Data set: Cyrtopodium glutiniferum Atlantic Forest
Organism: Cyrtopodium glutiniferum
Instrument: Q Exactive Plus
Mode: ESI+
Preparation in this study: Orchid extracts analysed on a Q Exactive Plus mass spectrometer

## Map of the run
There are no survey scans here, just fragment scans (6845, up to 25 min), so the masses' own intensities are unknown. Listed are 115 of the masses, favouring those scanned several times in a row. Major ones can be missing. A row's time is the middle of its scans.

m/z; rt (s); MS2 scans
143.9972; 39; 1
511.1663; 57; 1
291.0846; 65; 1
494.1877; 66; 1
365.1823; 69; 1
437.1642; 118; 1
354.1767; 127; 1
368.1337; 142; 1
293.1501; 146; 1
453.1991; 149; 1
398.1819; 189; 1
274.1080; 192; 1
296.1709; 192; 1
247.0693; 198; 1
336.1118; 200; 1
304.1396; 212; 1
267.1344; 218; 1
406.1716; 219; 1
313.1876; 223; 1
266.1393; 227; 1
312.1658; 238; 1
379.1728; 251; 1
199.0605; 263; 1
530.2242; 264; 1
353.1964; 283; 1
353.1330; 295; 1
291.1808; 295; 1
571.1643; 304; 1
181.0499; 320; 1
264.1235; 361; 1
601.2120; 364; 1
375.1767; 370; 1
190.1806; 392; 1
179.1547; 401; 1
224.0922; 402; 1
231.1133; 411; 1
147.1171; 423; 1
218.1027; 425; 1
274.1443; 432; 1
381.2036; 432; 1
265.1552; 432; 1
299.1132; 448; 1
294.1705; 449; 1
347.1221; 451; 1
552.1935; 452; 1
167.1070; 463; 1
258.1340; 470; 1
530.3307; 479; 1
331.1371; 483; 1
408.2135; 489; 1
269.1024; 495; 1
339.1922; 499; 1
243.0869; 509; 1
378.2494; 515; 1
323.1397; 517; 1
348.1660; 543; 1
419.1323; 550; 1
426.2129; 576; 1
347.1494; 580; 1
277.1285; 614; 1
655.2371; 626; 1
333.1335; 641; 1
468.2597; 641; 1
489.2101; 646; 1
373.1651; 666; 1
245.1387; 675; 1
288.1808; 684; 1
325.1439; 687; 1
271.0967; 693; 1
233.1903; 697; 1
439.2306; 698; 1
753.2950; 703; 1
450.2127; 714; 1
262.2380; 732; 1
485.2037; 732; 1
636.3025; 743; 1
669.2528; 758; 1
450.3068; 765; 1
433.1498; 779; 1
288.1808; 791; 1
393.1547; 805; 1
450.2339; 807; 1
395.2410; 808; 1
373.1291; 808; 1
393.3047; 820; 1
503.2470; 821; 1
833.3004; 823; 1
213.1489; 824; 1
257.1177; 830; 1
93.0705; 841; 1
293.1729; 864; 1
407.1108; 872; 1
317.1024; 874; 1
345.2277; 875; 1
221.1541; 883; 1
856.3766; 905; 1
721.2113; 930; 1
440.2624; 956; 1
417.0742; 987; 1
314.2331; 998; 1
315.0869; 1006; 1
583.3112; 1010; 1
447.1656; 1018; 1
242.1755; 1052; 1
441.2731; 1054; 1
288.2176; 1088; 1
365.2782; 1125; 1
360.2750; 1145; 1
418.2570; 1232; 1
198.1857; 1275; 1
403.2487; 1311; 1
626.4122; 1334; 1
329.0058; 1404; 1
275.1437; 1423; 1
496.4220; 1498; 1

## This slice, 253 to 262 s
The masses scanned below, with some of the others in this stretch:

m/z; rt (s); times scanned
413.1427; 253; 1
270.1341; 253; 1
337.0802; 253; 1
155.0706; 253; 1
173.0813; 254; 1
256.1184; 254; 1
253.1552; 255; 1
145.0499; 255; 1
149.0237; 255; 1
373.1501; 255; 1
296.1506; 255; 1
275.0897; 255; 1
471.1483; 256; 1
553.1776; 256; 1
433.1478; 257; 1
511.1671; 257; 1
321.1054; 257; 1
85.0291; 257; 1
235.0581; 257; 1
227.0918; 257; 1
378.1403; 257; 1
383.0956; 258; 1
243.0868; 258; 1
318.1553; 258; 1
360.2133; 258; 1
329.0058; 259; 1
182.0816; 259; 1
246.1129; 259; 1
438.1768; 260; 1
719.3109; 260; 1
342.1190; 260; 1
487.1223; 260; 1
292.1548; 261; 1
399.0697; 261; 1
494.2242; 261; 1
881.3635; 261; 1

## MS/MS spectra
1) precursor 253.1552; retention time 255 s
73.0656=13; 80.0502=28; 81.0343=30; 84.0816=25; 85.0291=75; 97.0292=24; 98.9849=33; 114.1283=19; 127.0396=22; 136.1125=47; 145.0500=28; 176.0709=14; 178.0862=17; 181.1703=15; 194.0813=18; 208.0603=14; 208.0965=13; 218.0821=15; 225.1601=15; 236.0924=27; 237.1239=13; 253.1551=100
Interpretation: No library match. No confident formula. Losses from the precursor: CO to 225.1601, C3H9N to 194.0813. Fragments with one fitting formula: 136.1125 C9H14N+, 127.0396 C6H7O3+, 114.1283 C7H16N+, 97.0292 C5H5O2+, 85.0291 C4H5O2+, 84.0816 C5H10N+, 81.0343 C5H5O+, 80.0502 C5H6N+, 73.0656 C4H9O+.

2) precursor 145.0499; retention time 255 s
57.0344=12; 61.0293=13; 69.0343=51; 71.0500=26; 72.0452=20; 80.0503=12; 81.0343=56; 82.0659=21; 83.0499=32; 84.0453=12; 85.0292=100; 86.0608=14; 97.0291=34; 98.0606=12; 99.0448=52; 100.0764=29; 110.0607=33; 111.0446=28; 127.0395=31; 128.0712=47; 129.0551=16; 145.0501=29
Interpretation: Composition C6H9O4+; not identified further. This scan alone may not settle the call.
Peak assignments: 57.0344: C3H5O+ (C3H4O3 lost); 61.0293: C2H5O2+ (C4H4O2 lost); 69.0343: C4H5O+ (C2H4O3 lost); 71.0500: C4H7O+ (C2H2O3 lost); 81.0343: C5H5O+ (CH2O2 + H2O lost); 83.0499: C5H7O+ (CH2O3 lost); 85.0292: C4H5O2+ (C2H4O2 lost); 97.0291: C5H5O2+ (CH4O2 lost); 99.0448: C5H7O2+ (CH2O2 lost); 127.0395: C6H7O3+ (H2O lost); 145.0501: C6H9O4+ precursor

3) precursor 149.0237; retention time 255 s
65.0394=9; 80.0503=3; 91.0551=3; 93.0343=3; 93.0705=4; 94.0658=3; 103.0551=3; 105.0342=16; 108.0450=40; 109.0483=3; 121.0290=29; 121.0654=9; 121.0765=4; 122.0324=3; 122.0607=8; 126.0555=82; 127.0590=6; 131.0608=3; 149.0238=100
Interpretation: Composition C8H5O3+; not identified further. This scan alone may not settle the call.

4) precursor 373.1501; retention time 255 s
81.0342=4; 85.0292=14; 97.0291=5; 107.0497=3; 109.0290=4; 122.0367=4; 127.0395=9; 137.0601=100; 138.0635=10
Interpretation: C17H25O9+; most likely C17H24O9 as [M+H]+. No structure assigned.
Peak assignments: 81.0342: C5H5O+; 85.0292: C4H5O2+; 97.0291: C5H5O2+; 127.0395: C6H7O3+; 137.0601: C8H9O2+

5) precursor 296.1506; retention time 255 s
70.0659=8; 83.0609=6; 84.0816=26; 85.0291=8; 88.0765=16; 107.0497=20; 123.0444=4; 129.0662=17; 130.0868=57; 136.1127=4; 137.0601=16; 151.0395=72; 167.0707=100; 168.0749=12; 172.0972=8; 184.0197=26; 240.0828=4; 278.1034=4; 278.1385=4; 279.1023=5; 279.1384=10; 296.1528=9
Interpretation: C15H22NO5+; most likely C15H21NO5 as [M+H]+. No structure assigned.
Peak assignments: 70.0659: C4H8N+; 84.0816: C5H10N+; 85.0291: C4H5O2+; 88.0765: C4H10NO+; 107.0497: C7H7O+ (C8H15NO4 lost); 130.0868: C6H12NO2+ (C9H10O3 lost); 137.0601: C8H9O2+ (C7H13NO3 lost); 151.0395: C8H7O3+ (C7H15NO2 lost); 167.0707: C9H11O3+ (C6H11NO2 lost); 172.0972: C8H14NO3+ (C7H8O2 lost); 296.1528: C15H22NO5+ precursor

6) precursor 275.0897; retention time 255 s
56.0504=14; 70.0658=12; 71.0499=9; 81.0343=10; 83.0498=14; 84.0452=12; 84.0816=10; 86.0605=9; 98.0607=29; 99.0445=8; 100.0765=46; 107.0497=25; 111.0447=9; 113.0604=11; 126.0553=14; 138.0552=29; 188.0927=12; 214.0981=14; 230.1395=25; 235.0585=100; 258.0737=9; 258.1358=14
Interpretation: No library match. No confident formula. Fragments with one fitting formula: 138.0552 C7H8NO2+, 126.0553 C6H8NO2+, 113.0604 C6H9O2+, 111.0447 C6H7O2+, 107.0497 C7H7O+, 100.0765 C5H10NO+, 99.0445 C5H7O2+, 98.0607 C5H8NO+, 86.0605 C4H8NO+, 84.0816 C5H10N+, 84.0452 C4H6NO+, 83.0498 C5H7O+, 81.0343 C5H5O+, 71.0499 C4H7O+, 70.0658 C4H8N+.

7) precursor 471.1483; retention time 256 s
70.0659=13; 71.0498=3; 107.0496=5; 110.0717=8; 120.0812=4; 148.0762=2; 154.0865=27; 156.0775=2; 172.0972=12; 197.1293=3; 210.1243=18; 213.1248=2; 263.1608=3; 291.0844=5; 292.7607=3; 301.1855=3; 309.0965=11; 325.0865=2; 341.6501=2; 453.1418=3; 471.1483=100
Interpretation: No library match. No confident formula. Losses from the precursor: C6H10O5 to 309.0965. Fragments with one fitting formula: 156.0775 C6H10N3O2+, 148.0762 C9H10NO+, 120.0812 C8H10N+, 110.0717 C5H8N3+, 107.0496 C7H7O+, 71.0498 C4H7O+, 70.0659 C4H8N+.

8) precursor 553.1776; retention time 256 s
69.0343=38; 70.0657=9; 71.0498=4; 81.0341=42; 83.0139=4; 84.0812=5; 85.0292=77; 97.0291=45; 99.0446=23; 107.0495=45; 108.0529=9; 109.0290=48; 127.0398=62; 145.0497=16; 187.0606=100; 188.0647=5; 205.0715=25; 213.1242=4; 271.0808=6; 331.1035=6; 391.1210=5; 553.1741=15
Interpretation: Composition C22H33O16+; not identified further.
Peak assignments: 69.0343: C4H5O+; 71.0498: C4H7O+; 81.0341: C5H5O+; 83.0139: C4H3O2+; 85.0292: C4H5O2+; 97.0291: C5H5O2+; 99.0446: C5H7O2+; 107.0495: C7H7O+; 109.0290: C6H5O2+; 127.0398: C6H7O3+; 145.0497: C6H9O4+; 187.0606: C8H11O5+; 205.0715: C8H13O6+; 331.1035: C14H19O9+; 553.1741: C22H33O16+ precursor

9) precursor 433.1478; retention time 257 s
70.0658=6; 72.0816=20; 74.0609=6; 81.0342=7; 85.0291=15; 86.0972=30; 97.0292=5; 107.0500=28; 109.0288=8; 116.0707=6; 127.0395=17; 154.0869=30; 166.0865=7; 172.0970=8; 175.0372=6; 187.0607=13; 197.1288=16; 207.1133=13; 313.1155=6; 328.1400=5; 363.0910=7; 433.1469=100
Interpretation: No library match. No confident formula. Fragments with one fitting formula: 154.0869 C8H12NO2+, 127.0395 C6H7O3+, 116.0707 C5H10NO2+, 109.0288 C6H5O2+, 107.0500 C7H7O+, 97.0292 C5H5O2+, 86.0972 C5H12N+, 85.0291 C4H5O2+, 81.0342 C5H5O+, 74.0609 C3H8NO+, 72.0816 C4H10N+, 70.0658 C4H8N+.

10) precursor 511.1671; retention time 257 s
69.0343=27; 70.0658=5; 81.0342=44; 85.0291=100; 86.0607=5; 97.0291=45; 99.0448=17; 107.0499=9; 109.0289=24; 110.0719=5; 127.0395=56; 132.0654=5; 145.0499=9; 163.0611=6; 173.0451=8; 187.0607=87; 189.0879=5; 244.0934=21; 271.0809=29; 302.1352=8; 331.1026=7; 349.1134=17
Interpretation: Composition C20H31O15+; not identified further.
Peak assignments: 69.0343: C4H5O+; 81.0342: C5H5O+; 85.0291: C4H5O2+; 97.0291: C5H5O2+; 99.0448: C5H7O2+; 107.0499: C7H7O+; 109.0289: C6H5O2+; 127.0395: C6H7O3+; 145.0499: C6H9O4+; 163.0611: C6H11O5+; 173.0451: C7H9O5+; 187.0607: C8H11O5+

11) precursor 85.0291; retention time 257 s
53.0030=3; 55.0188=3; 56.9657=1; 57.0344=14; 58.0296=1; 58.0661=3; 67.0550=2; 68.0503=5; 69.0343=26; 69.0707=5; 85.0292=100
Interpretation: Best ion formula, uncertain: C4H5O2+.

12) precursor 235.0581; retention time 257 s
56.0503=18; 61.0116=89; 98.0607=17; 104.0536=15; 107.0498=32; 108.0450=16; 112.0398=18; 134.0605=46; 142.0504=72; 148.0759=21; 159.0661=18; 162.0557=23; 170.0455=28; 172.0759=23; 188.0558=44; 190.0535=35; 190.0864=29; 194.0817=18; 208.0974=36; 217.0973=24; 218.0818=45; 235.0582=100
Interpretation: Best ion formula, uncertain: C10H12NaO5+. Another ion of the same compound would help confirm this. Much of the strong signal is not assigned to this ion.

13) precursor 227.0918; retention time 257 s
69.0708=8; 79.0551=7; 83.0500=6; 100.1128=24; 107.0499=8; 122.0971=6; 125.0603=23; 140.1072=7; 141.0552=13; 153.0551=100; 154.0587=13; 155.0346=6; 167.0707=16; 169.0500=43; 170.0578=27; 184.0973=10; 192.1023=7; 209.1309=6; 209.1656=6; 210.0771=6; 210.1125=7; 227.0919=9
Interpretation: [M+H]+ of C11H14O5; a weak lead is 2,6-dimethoxy-1-acetonylquinol, COC1=CC(=O)C=C(OC)C1(O)CC(C)=O or something close to it.
Structure candidates for C11H14O5 [M+H]+, most likely first: 2,6-dimethoxy-1-acetonylquinol, COC1=CC(=O)C=C(OC)C1(O)CC(C)=O 34%; (2'-oxodelitpyrone A, CCC(=O)C(O)c1c(OC)cc(=O)oc1C 3%; not listed 63%
Peak assignments: 69.0708: C5H9+ (C6H6O5 lost); 79.0551: C6H7+ (C5H8O5 lost); 83.0500: C5H7O+ (C6H8O4 lost); 107.0499: C7H7O+ (C4H8O4 lost); 125.0603: C7H9O2+ (C4H6O3 lost); 141.0552: C7H9O3+ (C4H6O2 lost); 153.0551: C8H9O3+ (C3H6O2 lost); 155.0346: C7H7O4+ (C4H8O lost); 167.0707: C9H11O3+ (C2H4O2 lost); 169.0500: C8H9O4+ (C3H6O lost); 170.0578: C8H10O4+•; 227.0919: C11H15O5+ precursor

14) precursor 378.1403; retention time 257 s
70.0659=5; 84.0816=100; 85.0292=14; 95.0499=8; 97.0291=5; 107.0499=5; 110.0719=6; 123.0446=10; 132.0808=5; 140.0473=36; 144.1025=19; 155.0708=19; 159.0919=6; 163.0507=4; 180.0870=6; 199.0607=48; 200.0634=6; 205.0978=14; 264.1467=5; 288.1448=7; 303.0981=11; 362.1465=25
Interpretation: Composition C15H24NO10+; not identified further. Likely class: Tannins.
Peak assignments: 85.0292: C4H5O2+; 95.0499: C6H7O+; 97.0291: C5H5O2+; 107.0499: C7H7O+; 123.0446: C7H7O2+; 140.0473: C7H8O3+•; 155.0708: C8H11O3+; 180.0870: C6H14NO5+ (C9H10O5 lost); 199.0607: C9H11O5+ (C6H13NO5 lost); 288.1448: C13H22NO6+ (C2H2O4 lost)

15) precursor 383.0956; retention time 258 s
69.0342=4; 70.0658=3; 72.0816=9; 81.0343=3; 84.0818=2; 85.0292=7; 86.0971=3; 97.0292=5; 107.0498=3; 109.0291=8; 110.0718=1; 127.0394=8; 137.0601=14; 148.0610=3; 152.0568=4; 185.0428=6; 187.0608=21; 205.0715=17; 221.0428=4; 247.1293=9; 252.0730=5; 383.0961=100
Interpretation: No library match. No confident formula. Losses from the precursor: C6H10O5 to 221.0428. Fragments with one fitting formula: 148.0610 C5H10NO4+, 127.0394 C6H7O3+, 110.0718 C5H8N3+, 109.0291 C6H5O2+, 107.0498 C7H7O+, 97.0292 C5H5O2+, 86.0971 C5H12N+, 85.0292 C4H5O2+, 81.0343 C5H5O+, 72.0816 C4H10N+, 70.0658 C4H8N+, 69.0342 C4H5O+.

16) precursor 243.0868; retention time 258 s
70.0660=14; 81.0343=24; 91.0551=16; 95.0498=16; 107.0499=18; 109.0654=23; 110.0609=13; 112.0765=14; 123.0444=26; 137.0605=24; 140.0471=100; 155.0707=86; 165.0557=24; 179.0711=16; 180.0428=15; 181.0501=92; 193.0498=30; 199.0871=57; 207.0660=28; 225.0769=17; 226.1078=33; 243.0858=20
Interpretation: Best formula C11H14O6 as [M+H]+; not identified further.
Peak assignments: 81.0343: C5H5O+ (C6H10O5 lost); 91.0551: C7H7+ (C4H8O6 lost); 95.0498: C6H7O+ (C5H8O5 lost); 107.0499: C7H7O+ (C4H8O5 lost); 109.0654: C7H9O+ (C4H6O5 lost); 123.0444: C7H7O2+ (C4H8O4 lost); 137.0605: C8H9O2+ (C3H6O4 lost); 140.0471: C7H8O3+•; 155.0707: C8H11O3+ (C3H4O3 lost); 165.0557: C9H9O3+ (C2H6O3 lost); 179.0711: C10H11O3+ (CH2O2 + H2O lost); 180.0428: C9H8O4+•; 181.0501: C9H9O4+ (C2H6O2 lost); 193.0498: C10H9O4+; 207.0660: C11H11O4+ (2 H2O lost); 225.0769: C11H13O5+ (H2O lost); 243.0858: C11H15O6+ precursor

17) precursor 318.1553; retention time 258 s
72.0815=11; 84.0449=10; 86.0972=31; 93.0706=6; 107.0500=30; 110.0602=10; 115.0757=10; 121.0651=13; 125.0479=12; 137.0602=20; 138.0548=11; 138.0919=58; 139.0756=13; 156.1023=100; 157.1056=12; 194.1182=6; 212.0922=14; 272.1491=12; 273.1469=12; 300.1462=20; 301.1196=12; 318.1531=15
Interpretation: C14H24NO7+; most likely C14H23NO7 as [M+H]+. No structure assigned.
Peak assignments: 72.0815: C4H10N+; 84.0449: C4H6NO+; 86.0972: C5H12N+; 93.0706: C7H9+; 107.0500: C7H7O+; 110.0602: C6H8NO+; 115.0757: C6H11O2+; 121.0651: C8H9O+ (C6H15NO6 lost); 125.0479: C6H7NO2+•; 137.0602: C8H9O2+ (C6H15NO5 lost); 138.0548: C7H8NO2+ (C7H16O5 lost); 138.0919: C8H12NO+ (C6H12O6 lost); 139.0756: C8H11O2+ (C6H13NO5 lost); 156.1023: C8H14NO2+ (C6H10O5 lost); 194.1182: C11H16NO2+ (C3H8O5 lost); 212.0922: C10H14NO4+ (C4H10O3 lost); 300.1462: C14H22NO6+ (H2O lost); 318.1531: C14H24NO7+ precursor

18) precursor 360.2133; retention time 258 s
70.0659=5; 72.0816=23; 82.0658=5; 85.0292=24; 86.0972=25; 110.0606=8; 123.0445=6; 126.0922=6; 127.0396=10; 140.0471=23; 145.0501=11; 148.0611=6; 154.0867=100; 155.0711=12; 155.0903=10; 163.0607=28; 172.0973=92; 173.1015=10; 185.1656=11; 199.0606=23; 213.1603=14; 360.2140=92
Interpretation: Best ion formula, uncertain: C16H30N3O6+. This scan alone may not settle the call.
Peak assignments: 70.0659: C4H8N+; 72.0816: C4H10N+; 82.0658: C5H8N+; 85.0292: C4H5O2+; 86.0972: C5H12N+; 110.0606: C6H8NO+; 123.0445: C7H7O2+; 126.0922: C7H12NO+; 127.0396: C6H7O3+; 145.0501: C6H9O4+; 148.0611: C5H10NO4+; 154.0867: C8H12NO2+; 155.0711: C8H11O3+; 163.0607: C6H11O5+ (C10H19N3O lost); 172.0973: C8H14NO3+ (C8H16N2O3 lost); 185.1656: C10H21N2O+ (C6H9NO5 lost); 199.0606: C9H11O5+ (C7H19N3O lost); 213.1603: C11H21N2O2+ (C5H9NO4 lost); 360.2140: C16H30N3O6+ precursor

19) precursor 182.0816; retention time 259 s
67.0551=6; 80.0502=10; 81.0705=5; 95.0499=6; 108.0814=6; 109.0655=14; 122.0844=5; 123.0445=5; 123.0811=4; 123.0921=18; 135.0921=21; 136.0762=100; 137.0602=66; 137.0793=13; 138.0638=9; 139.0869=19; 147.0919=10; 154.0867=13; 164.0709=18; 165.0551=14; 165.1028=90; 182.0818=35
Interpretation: C9H12NO3+; most likely C9H11NO3 as [M+H]+. No structure assigned.
Peak assignments: 67.0551: C5H7+ (C4H5NO3 lost); 80.0502: C5H6N+ (C4H6O3 lost); 81.0705: C6H9+ (C3H3NO3 lost); 95.0499: C6H7O+ (C3H5NO2 lost); 108.0814: C7H10N+ (C2H2O3 lost); 109.0655: C7H9O+ (C2H3NO2 lost); 123.0445: C7H7O2+ (C2H5NO lost); 123.0811: C8H11O+ (CHNO2 lost); 136.0762: C8H10NO+ (CH2O2 lost); 137.0602: C8H9O2+ (CH3NO lost); 154.0867: C8H12NO2+ (CO lost); 164.0709: C9H10NO2+ (H2O lost); 165.0551: C9H9O3+ (NH3 lost); 182.0818: C9H12NO3+ precursor

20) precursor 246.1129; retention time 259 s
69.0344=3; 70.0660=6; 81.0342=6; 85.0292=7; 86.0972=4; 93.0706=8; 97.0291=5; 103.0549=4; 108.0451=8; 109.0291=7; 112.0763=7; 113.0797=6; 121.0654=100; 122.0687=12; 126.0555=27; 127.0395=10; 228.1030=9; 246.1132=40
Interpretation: Composition C14H16NO3+; not identified further.
Peak assignments: 70.0660: C4H8N+ (C10H8O3 lost); 81.0342: C5H5O+ (C9H11NO2 lost); 85.0292: C4H5O2+ (C10H11NO lost); 93.0706: C7H9+ (C7H7NO3 lost); 97.0291: C5H5O2+ (C9H11NO lost); 103.0549: C8H7+ (C6H9NO3 lost); 108.0451: C6H6NO+ (C8H10O2 lost); 109.0291: C6H5O2+ (C8H11NO lost); 112.0763: C6H10NO+ (C8H6O2 lost); 121.0654: C8H9O+ (C6H7NO2 lost); 126.0555: C6H8NO2+ (C8H8O lost); 127.0395: C6H7O3+ (C8H9N lost); 228.1030: C14H14NO2+ (H2O lost); 246.1132: C14H16NO3+ precursor

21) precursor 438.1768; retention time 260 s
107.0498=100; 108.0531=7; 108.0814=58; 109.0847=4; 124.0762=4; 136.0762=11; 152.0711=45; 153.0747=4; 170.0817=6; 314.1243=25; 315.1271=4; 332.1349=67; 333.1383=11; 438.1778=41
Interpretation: Best ion formula, uncertain: C21H28NO9+.
Peak assignments: 107.0498: C7H7O+; 108.0814: C7H10N+; 124.0762: C7H10NO+; 136.0762: C8H10NO+; 152.0711: C8H10NO2+; 170.0817: C8H12NO3+; 314.1243: C14H20NO7+ (C7H8O2 lost); 332.1349: C14H22NO8+ (C7H6O lost); 438.1778: C21H28NO9+ precursor

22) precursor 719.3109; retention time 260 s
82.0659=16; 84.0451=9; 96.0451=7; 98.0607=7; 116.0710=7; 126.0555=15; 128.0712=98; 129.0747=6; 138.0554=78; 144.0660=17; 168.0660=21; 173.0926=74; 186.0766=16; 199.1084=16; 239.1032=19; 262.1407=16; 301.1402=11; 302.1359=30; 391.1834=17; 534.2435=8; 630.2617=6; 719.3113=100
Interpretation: C29H47N6O15+; most likely C29H46N6O15 as [M+H]+. No structure assigned.
Structure candidates, most likely first: CC(=O)NC1C(O)OC(CO)C(O)C1OC(C)C(=O)NC(C)C(=O)NC(CCC(=O)NC(CCCC(N)C(=O)O)C(=O)NC(C)C(=O)O)C(=O)O as [M+H-H2O]+ 6%; CC(=O)NC1C2OCC(O2)C(O)C1OC(C)C(=O)NC(C)C(=O)NC(CCC(=O)NC(CCCC(N)C(=O)O)C(=O)NC(C)C(=O)O)C(=O)O as [M+H]+ (in silico) 6%; CC(=O)NC1C2OCC(O2)C(O)C1OC(C)C(=O)NC(C)C(=O)NC(CCC(=O)O)C(=O)NC(CCCC(N)C(=O)O)C(=O)NC(C)C(=O)O as [M+H]+ 3%; not listed 85%
Peak assignments: 82.0659: C5H8N+; 84.0451: C4H6NO+; 96.0451: C5H6NO+; 98.0607: C5H8NO+; 116.0710: C5H10NO2+; 126.0555: C6H8NO2+; 128.0712: C6H10NO2+; 138.0554: C7H8NO2+; 144.0660: C6H10NO3+; 168.0660: C8H10NO3+; 173.0926: C7H13N2O3+; 186.0766: C8H12NO4+; 199.1084: C9H15N2O3+; 239.1032: C11H15N2O4+; 262.1407: C10H20N3O5+; 301.1402: C13H21N2O6+; 302.1359: C12H20N3O6+; 719.3113: C29H47N6O15+ precursor

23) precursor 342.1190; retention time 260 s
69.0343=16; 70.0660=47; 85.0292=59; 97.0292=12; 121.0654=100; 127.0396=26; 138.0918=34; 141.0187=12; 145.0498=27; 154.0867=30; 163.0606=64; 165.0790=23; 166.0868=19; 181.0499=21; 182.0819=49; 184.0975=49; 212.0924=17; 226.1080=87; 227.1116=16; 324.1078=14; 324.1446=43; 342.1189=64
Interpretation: C15H20NO8+; most likely C15H19NO8 as [M+H]+. No structure assigned.
Peak assignments: 69.0343: C4H5O+; 70.0660: C4H8N+; 85.0292: C4H5O2+; 97.0292: C5H5O2+; 121.0654: C8H9O+; 127.0396: C6H7O3+; 138.0918: C8H12NO+; 141.0187: C6H5O4+; 145.0498: C6H9O4+ (C9H11NO4 lost); 154.0867: C8H12NO2+ (C7H8O6 lost); 163.0606: C6H11O5+ (C9H9NO3 lost); 165.0790: C9H11NO2+•; 166.0868: C9H12NO2+ (C6H8O6 lost); 181.0499: C9H9O4+ (C6H11NO4 lost); 182.0819: C9H12NO3+ (C6H8O5 lost); 184.0975: C9H14NO3+ (C6H6O5 lost); 212.0924: C10H14NO4+ (C5H6O4 lost); 226.1080: C11H16NO4+ (C4H4O4 lost); 342.1189: C15H20NO8+ precursor

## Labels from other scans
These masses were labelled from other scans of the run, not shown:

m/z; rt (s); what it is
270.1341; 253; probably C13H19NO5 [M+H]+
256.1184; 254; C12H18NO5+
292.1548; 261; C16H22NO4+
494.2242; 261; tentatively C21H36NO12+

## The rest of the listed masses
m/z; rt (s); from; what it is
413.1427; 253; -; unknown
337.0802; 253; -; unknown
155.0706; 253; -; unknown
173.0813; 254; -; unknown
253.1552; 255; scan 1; unknown
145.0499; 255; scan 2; probably C6H9O4+
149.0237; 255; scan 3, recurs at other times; probably C8H5O3+ (perhaps background, or a peak's tail)
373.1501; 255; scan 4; probably C17H24O9 [M+H]+
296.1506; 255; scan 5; probably C15H21NO5 [M+H]+
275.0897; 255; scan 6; unknown
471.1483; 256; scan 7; unknown
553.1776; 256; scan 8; C22H33O16+
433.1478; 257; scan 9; unknown
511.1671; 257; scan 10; C20H31O15+
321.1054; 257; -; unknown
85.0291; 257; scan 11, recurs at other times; tentatively C4H5O2+ (perhaps background, or a peak's tail)
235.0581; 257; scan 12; tentatively C10H12NaO5+ (the spectrum may be mixed)
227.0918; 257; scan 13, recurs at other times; tentatively 2,6-dimethoxy-1-acetonylquinol or an isomer, C11H14O5 [M+H]+ (perhaps background, or a peak's tail)
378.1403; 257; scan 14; C15H24NO10+
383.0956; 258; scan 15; unknown
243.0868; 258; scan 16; probably C11H14O6 [M+H]+
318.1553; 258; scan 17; probably C14H23NO7 [M+H]+
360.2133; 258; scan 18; tentatively C16H30N3O6+
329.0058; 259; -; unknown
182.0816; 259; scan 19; probably C9H11NO3 [M+H]+
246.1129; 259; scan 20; C14H16NO3+
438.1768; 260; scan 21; tentatively C21H28NO9+
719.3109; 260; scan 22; probably C29H46N6O15 [M+H]+
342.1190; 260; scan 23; probably C15H19NO8 [M+H]+
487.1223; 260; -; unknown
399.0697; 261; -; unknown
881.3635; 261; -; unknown